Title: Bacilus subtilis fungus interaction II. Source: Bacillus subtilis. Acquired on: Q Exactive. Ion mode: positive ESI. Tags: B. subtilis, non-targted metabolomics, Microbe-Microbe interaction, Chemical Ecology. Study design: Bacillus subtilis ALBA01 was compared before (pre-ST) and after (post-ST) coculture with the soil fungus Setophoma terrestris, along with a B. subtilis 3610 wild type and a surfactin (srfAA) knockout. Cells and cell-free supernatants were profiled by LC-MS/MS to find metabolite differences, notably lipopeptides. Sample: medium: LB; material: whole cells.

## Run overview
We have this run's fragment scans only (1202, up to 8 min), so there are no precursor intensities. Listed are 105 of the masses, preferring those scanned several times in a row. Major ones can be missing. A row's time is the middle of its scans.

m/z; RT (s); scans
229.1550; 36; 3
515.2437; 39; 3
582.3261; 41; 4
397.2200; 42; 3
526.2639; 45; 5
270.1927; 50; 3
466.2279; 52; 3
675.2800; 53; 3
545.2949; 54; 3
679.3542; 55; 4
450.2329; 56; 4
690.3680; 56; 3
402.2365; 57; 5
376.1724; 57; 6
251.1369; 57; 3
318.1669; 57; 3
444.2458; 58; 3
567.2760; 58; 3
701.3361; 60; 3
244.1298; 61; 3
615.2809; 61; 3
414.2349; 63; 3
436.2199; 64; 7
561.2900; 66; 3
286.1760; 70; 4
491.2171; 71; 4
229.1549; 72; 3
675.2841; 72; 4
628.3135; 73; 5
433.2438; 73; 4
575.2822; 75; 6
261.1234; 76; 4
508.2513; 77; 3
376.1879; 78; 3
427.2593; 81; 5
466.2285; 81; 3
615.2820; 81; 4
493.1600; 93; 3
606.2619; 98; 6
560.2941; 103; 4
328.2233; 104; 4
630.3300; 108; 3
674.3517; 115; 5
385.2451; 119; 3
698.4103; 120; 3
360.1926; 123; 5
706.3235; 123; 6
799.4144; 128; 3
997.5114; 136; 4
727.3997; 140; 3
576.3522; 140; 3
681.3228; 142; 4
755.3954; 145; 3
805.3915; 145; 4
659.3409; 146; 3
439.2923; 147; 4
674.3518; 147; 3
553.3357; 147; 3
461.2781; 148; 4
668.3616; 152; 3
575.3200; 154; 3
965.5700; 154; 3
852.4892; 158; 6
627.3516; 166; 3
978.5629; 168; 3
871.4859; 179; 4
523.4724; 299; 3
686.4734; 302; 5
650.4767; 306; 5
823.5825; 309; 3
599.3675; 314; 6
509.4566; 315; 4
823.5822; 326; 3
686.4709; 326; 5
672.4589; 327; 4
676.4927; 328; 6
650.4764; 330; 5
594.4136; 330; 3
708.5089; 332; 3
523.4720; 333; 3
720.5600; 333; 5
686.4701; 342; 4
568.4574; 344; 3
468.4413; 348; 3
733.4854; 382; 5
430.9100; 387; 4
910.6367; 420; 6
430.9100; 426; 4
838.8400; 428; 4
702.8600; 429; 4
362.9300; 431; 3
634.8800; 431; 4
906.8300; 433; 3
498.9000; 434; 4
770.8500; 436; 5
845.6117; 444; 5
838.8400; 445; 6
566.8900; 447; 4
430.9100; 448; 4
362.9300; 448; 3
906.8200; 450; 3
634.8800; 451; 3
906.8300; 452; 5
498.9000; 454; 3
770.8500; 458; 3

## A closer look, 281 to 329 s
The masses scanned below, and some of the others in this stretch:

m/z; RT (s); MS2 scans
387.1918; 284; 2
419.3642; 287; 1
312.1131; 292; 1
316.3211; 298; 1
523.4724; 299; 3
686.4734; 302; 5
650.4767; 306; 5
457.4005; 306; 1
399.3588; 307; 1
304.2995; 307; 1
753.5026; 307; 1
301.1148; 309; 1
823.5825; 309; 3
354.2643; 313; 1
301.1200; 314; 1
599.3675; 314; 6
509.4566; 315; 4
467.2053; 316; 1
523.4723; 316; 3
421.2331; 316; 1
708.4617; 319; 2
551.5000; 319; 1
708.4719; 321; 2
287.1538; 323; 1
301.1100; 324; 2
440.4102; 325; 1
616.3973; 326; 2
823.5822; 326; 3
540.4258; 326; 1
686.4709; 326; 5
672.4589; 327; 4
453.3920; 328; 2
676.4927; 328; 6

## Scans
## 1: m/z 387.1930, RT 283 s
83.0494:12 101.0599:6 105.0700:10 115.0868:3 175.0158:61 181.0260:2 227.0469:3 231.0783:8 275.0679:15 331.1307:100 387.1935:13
Tentative composition C21H27N2O5+. This scan alone may not settle the call.
Peak formulas, by exact mass:
- 83.0494 = C5H7O+
- 101.0599 = C5H9O2+
- 105.0700 = C8H9+
- 275.0679 = C13H11N2O5+
- 331.1307 = C17H19N2O5+ (loss of C4H8)
- 387.1935 = precursor

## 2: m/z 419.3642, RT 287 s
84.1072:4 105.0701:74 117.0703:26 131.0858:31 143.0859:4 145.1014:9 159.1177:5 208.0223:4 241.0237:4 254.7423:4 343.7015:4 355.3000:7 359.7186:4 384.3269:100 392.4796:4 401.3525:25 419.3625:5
Likely formula C26H46N2O2 ([M+H]+, ion C26H47N2O2+).
Peak formulas, by exact mass:
- 105.0701 = C8H9+
- 117.0703 = C9H9+
- 131.0858 = C10H11+
- 143.0859 = C11H11+
- 145.1014 = C11H13+
- 159.1177 = C12H15+
- 355.3000 = C25H39O+
- 384.3269 = C26H42NO+ (loss of H2O + NH3)
- 401.3525 = C26H45N2O+ (loss of H2O)
- 419.3625 = precursor

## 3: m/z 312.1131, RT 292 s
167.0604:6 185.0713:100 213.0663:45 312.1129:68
Likely formula C20H13N3O ([M+H]+, ion C20H14N3O+).
Candidates for C20H13N3O [M+H]+, with the chance of each:
- (1H-Indol-3-yl)(9H-pyrido[3,4-b]indol-1-yl)methanone, O=C(c1c[nH]c2ccccc12)c1nccc2c1[nH]c1ccccc12, p=0.16
- Marinoquinoline F, O=C(c1c[nH]c2ccccc12)c1nc2ccccc2c2cc[nH]c12, p=0.10
- none of these, p=0.74
Peak formulas, by exact mass:
- 167.0604 = C11H7N2+
- 185.0713 = C11H9N2O+
- 312.1129 = precursor

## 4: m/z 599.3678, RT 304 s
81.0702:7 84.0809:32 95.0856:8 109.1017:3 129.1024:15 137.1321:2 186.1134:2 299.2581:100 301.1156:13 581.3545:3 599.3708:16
By mass alone: 129.1024 C6H13N2O+, 95.0856 C7H11+, 84.0809 C5H10N+, 81.0702 C6H9+. Often a marker: 84.0809 (lysine or pipecolate immonium); isomers are possible. Ranked ion formulas (unconfirmed): C34H51N2O7+, score 0.25.

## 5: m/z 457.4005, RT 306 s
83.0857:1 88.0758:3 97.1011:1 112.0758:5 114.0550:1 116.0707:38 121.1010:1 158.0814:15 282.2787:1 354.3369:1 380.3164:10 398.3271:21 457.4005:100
The ion is C26H53N2O4+.
Peak formulas, by exact mass:
- 88.0758 = C4H10NO+
- 112.0758 = C6H10NO+
- 116.0707 = C5H10NO2+
- 158.0814 = C7H12NO3+
- 380.3164 = C23H42NO3+
- 398.3271 = C23H44NO4+ (loss of C3H9N)
- 457.4005 = precursor

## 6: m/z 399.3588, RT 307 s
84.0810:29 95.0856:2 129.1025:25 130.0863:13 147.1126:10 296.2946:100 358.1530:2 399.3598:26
The ion is C23H47N2O3+.
Candidates for C23H46N2O3 [M+H]+, with the chance of each:
- pendecamaine, CCCCCCCCCCCCCCCC(=O)NCCC[N+](C)(C)CC(=O)[O-], p=0.28
- none of these, p=0.72
Peak formulas, by exact mass:
- 84.0810 = C5H10N+
- 129.1025 = C6H13N2O+
- 130.0863 = C6H12NO2+
- 147.1126 = C6H15N2O2+
- 296.2946 = C19H38NO+
- 399.3598 = precursor

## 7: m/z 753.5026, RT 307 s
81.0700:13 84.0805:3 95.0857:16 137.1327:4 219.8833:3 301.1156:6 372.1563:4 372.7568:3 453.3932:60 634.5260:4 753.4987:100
By mass alone: 137.1327 C10H17+, 95.0857 C7H11+, 81.0700 C6H9+.

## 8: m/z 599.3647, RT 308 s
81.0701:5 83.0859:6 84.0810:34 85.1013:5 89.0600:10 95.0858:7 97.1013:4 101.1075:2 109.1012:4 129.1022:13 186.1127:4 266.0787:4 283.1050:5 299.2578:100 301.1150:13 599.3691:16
By mass alone: 95.0858 C7H11+, 89.0600 C4H9O2+, 84.0810 C5H10N+, 83.0859 C6H11+, 81.0701 C6H9+. Often a marker: 84.0810 (lysine or pipecolate immonium); isomers are possible. Ranked ion formulas (unconfirmed): C29H51N4O9+, score 0.20.

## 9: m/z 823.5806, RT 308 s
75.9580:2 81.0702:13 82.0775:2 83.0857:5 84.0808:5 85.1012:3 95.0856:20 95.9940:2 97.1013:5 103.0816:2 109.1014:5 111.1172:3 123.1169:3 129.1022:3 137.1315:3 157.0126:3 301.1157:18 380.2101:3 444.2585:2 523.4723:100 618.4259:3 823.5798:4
[M+H]+ of C42H83N2O11P; a weak lead is CCCCCCCCCCCCCCC(=O)OCC(COP(=O)(O)OCC(O)COC(=O)C(N)CCCCN)OC(=O)CCCCCCCCCCCCCC or something close to it. Likely class: Glycerophospholipids.
Candidates for C42H83N2O11P [M+H]+, with the chance of each:
- CCCCCCCCCCCCCCC(=O)OCC(COP(=O)(O)OCC(O)COC(=O)C(N)CCCCN)OC(=O)CCCCCCCCCCCCCC, p=0.32
- CC(C)CCCCCCCCCCCC(=O)OCC(COP(=O)(O)OCC(O)COC(=O)C(N)CCCCN)OC(=O)CCCCCCCCCCCC(C)C (in silico), p=0.06
- none of these, p=0.62
Peak formulas, by exact mass:
- 81.0702 = C6H9+
- 83.0857 = C6H11+
- 84.0808 = C5H10N+
- 95.0856 = C7H11+
- 97.1013 = C7H13+
- 109.1014 = C8H13+
- 523.4723 = C33H63O4+
- 823.5798 = precursor

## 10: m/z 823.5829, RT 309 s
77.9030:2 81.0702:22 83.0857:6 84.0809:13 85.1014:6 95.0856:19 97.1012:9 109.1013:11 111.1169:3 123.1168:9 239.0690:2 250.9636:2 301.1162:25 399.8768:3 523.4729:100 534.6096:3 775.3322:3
[M+H]+ of C42H83N2O11P; a weak lead is CCCCCCCCCCCCCCC(=O)OCC(COP(=O)(O)OCC(O)COC(=O)C(N)CCCCN)OC(=O)CCCCCCCCCCCCCC or something close to it. Likely class: Glycerophospholipids.
Candidates for C42H83N2O11P [M+H]+, with the chance of each:
- CCCCCCCCCCCCCCC(=O)OCC(COP(=O)(O)OCC(O)COC(=O)C(N)CCCCN)OC(=O)CCCCCCCCCCCCCC, p=0.32
- CC(C)CCCCCCCCCCCC(=O)OCC(COP(=O)(O)OCC(O)COC(=O)C(N)CCCCN)OC(=O)CCCCCCCCCCCC(C)C (in silico), p=0.06
- none of these, p=0.62
Peak formulas, by exact mass:
- 81.0702 = C6H9+
- 83.0857 = C6H11+
- 84.0809 = C5H10N+
- 85.1014 = C6H13+
- 95.0856 = C7H11+
- 97.1012 = C7H13+
- 109.1013 = C8H13+
- 123.1168 = C9H15+
- 301.1162 = C9H22N2O7P+
- 523.4729 = C33H63O4+

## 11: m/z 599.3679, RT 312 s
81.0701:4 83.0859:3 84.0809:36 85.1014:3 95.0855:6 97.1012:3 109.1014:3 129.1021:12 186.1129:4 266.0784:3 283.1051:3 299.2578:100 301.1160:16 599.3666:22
By mass alone: 95.0855 C7H11+, 84.0809 C5H10N+. Often a marker: 84.0809 (lysine or pipecolate immonium); isomers are possible. Ranked ion formulas (unconfirmed): C34H51N2O7+, score 0.18.

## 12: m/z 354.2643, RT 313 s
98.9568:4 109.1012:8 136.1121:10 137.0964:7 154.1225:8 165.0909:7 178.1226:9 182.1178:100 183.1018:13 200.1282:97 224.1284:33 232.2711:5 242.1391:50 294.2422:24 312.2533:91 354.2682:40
The ion is C20H36NO4+.
Peak formulas, by exact mass:
- 109.1012 = C8H13+
- 136.1121 = C9H14N+
- 137.0964 = C9H13O+
- 154.1225 = C9H16NO+
- 165.0909 = C10H13O2+
- 178.1226 = C11H16NO+
- 182.1178 = C10H16NO2+
- 183.1018 = C10H15O3+
- 200.1282 = C10H18NO3+
- 224.1284 = C12H18NO3+
- 242.1391 = C12H20NO4+
- 294.2422 = C18H32NO2+ (loss of C2H4O2)
- 312.2533 = C18H34NO3+ (loss of C2H2O)
- 354.2682 = precursor

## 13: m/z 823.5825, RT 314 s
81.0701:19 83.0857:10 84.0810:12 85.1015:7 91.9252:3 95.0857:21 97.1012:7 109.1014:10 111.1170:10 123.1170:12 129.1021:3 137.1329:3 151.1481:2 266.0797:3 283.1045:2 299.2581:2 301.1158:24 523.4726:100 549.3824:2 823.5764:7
[M+H]+ of C42H83N2O11P; a weak lead is CCCCCCCCCCCCCCC(=O)OCC(COP(=O)(O)OCC(O)COC(=O)C(N)CCCCN)OC(=O)CCCCCCCCCCCCCC or something close to it. Likely class: Glycerophospholipids.
Candidates for C42H83N2O11P [M+H]+, with the chance of each:
- CCCCCCCCCCCCCCC(=O)OCC(COP(=O)(O)OCC(O)COC(=O)C(N)CCCCN)OC(=O)CCCCCCCCCCCCCC, p=0.32
- CC(C)CCCCCCCCCCCC(=O)OCC(COP(=O)(O)OCC(O)COC(=O)C(N)CCCCN)OC(=O)CCCCCCCCCCCC(C)C (in silico), p=0.06
- none of these, p=0.62
Peak formulas, by exact mass:
- 81.0701 = C6H9+
- 83.0857 = C6H11+
- 84.0810 = C5H10N+
- 85.1015 = C6H13+
- 95.0857 = C7H11+
- 97.1012 = C7H13+
- 109.1014 = C8H13+
- 111.1170 = C8H15+
- 123.1170 = C9H15+
- 523.4726 = C33H63O4+
- 823.5764 = precursor

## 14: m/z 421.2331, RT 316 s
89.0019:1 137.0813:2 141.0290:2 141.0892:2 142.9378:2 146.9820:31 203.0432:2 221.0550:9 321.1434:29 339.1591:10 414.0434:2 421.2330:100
Likely formula C18H39O7P ([M+Na]+, ion C18H39NaO7P+). Likely class: Organic phosphoric acids and derivatives.
Candidates for C18H39O7P [M+Na]+, with the chance of each:
- Tri(butoxyethyl)phosphate, CCCCOCCOP(=O)(OCCOCCCC)OCCOCCCC, p=0.17
- none of these, p=0.83
Peak formulas, by exact mass:
- 137.0813 = C5H13O4+
- 141.0892 = C6H14NaO2+
- 146.9820 = C2H5NaO4P+
- 221.0550 = C6H15NaO5P+
- 321.1434 = C12H27NaO6P+
- 421.2330 = precursor

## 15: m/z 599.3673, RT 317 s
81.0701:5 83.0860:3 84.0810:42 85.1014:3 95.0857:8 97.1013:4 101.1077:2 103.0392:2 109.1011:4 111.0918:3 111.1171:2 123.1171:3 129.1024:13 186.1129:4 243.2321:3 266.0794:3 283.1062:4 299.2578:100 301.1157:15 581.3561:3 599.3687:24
By mass alone: 129.1024 C6H13N2O+, 95.0857 C7H11+, 84.0810 C5H10N+. Often a marker: 84.0810 (lysine or pipecolate immonium); isomers are possible. Ranked ion formulas (unconfirmed): C34H51N2O7+, score 0.09.

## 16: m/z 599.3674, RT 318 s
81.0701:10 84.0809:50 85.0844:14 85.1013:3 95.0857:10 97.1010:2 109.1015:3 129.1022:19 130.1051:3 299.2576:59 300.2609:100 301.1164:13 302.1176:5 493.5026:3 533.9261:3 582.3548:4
By mass alone: 95.0857 C7H11+, 84.0809 C5H10N+, 81.0701 C6H9+. Often a marker: 84.0809 (lysine or pipecolate immonium); isomers are possible.

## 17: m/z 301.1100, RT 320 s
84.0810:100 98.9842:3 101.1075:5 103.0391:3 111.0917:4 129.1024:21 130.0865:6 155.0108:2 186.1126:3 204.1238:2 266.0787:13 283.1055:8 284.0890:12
By mass alone: 84.0810 C5H10N+. Often a marker: 84.0810 (lysine or pipecolate immonium); isomers are possible.

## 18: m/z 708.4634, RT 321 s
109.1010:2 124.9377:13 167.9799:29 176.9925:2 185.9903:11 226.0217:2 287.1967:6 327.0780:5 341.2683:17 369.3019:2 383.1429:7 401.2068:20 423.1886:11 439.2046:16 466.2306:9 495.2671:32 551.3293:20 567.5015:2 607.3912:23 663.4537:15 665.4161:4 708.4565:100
By mass alone: 109.1010 C8H13+.

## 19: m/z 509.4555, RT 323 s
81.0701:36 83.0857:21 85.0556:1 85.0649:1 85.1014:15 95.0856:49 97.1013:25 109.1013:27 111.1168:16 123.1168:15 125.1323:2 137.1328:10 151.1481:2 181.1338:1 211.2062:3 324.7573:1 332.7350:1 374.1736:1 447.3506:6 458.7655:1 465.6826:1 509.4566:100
Tentative composition C32H61O4+. May be an in-source fragment.
Peak formulas, by exact mass:
- 81.0701 = C6H9+
- 83.0857 = C6H11+
- 85.1014 = C6H13+
- 95.0856 = C7H11+
- 97.1013 = C7H13+
- 109.1013 = C8H13+
- 111.1168 = C8H15+
- 123.1168 = C9H15+
- 137.1328 = C10H17+
- 151.1481 = C11H19+
- 211.2062 = C14H27O+
- 509.4566 = precursor

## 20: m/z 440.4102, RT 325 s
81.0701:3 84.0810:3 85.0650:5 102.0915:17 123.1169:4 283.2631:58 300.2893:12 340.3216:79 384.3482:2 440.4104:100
Likely formula C27H53NO3 ([M+H]+, ion C27H54NO3+).
Candidates for C27H53NO3 [M+H]+, with the chance of each:
- CCCCCCCCCCCCCCCC(=O)OCCN1C(C)(C)CC(O)CC1(C)C (in silico), p=0.20
- none of these, p=0.80
Peak formulas, by exact mass:
- 84.0810 = C5H10N+
- 85.0650 = C5H9O+
- 102.0915 = C5H12NO+
- 123.1169 = C9H15+
- 283.2631 = C18H35O2+
- 300.2893 = C18H38NO2+
- 340.3216 = C21H42NO2+
- 440.4104 = precursor

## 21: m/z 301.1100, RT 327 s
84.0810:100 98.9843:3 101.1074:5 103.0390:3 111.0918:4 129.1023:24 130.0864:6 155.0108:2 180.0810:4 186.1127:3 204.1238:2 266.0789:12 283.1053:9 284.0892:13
By mass alone: 101.1074 C5H13N2+, 84.0810 C5H10N+. Often a marker: 84.0810 (lysine or pipecolate immonium); isomers are possible.

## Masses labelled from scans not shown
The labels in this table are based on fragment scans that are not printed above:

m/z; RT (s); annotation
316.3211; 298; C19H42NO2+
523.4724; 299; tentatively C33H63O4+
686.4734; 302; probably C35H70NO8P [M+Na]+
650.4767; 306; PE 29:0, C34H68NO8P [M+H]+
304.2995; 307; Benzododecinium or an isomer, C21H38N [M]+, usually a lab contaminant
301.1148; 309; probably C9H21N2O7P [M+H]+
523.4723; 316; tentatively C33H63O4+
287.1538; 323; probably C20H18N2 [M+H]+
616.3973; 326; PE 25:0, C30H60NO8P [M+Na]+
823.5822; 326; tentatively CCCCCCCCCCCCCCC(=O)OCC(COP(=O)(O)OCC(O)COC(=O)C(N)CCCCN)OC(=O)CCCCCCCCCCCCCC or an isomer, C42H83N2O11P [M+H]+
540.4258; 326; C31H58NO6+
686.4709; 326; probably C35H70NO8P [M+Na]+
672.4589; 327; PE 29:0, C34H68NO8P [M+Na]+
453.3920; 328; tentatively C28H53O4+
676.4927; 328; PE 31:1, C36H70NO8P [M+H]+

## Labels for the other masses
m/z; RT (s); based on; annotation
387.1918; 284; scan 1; tentatively C21H27N2O5+
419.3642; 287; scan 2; probably C26H46N2O2 [M+H]+
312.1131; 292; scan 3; probably C20H13N3O [M+H]+
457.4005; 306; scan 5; C26H53N2O4+
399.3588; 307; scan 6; C23H47N2O3+
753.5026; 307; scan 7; not assigned
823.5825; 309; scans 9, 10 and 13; tentatively CCCCCCCCCCCCCCC(=O)OCC(COP(=O)(O)OCC(O)COC(=O)C(N)CCCCN)OC(=O)CCCCCCCCCCCCCC or an isomer, C42H83N2O11P [M+H]+
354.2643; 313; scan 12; C20H36NO4+
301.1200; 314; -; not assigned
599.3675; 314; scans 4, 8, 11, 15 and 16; not assigned
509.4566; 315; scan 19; tentatively C32H61O4+
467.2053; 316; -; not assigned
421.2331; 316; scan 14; probably C18H39O7P [M+Na]+
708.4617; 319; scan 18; not assigned
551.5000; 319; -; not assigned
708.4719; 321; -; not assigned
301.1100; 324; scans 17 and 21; not assigned
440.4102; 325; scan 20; probably C27H53NO3 [M+H]+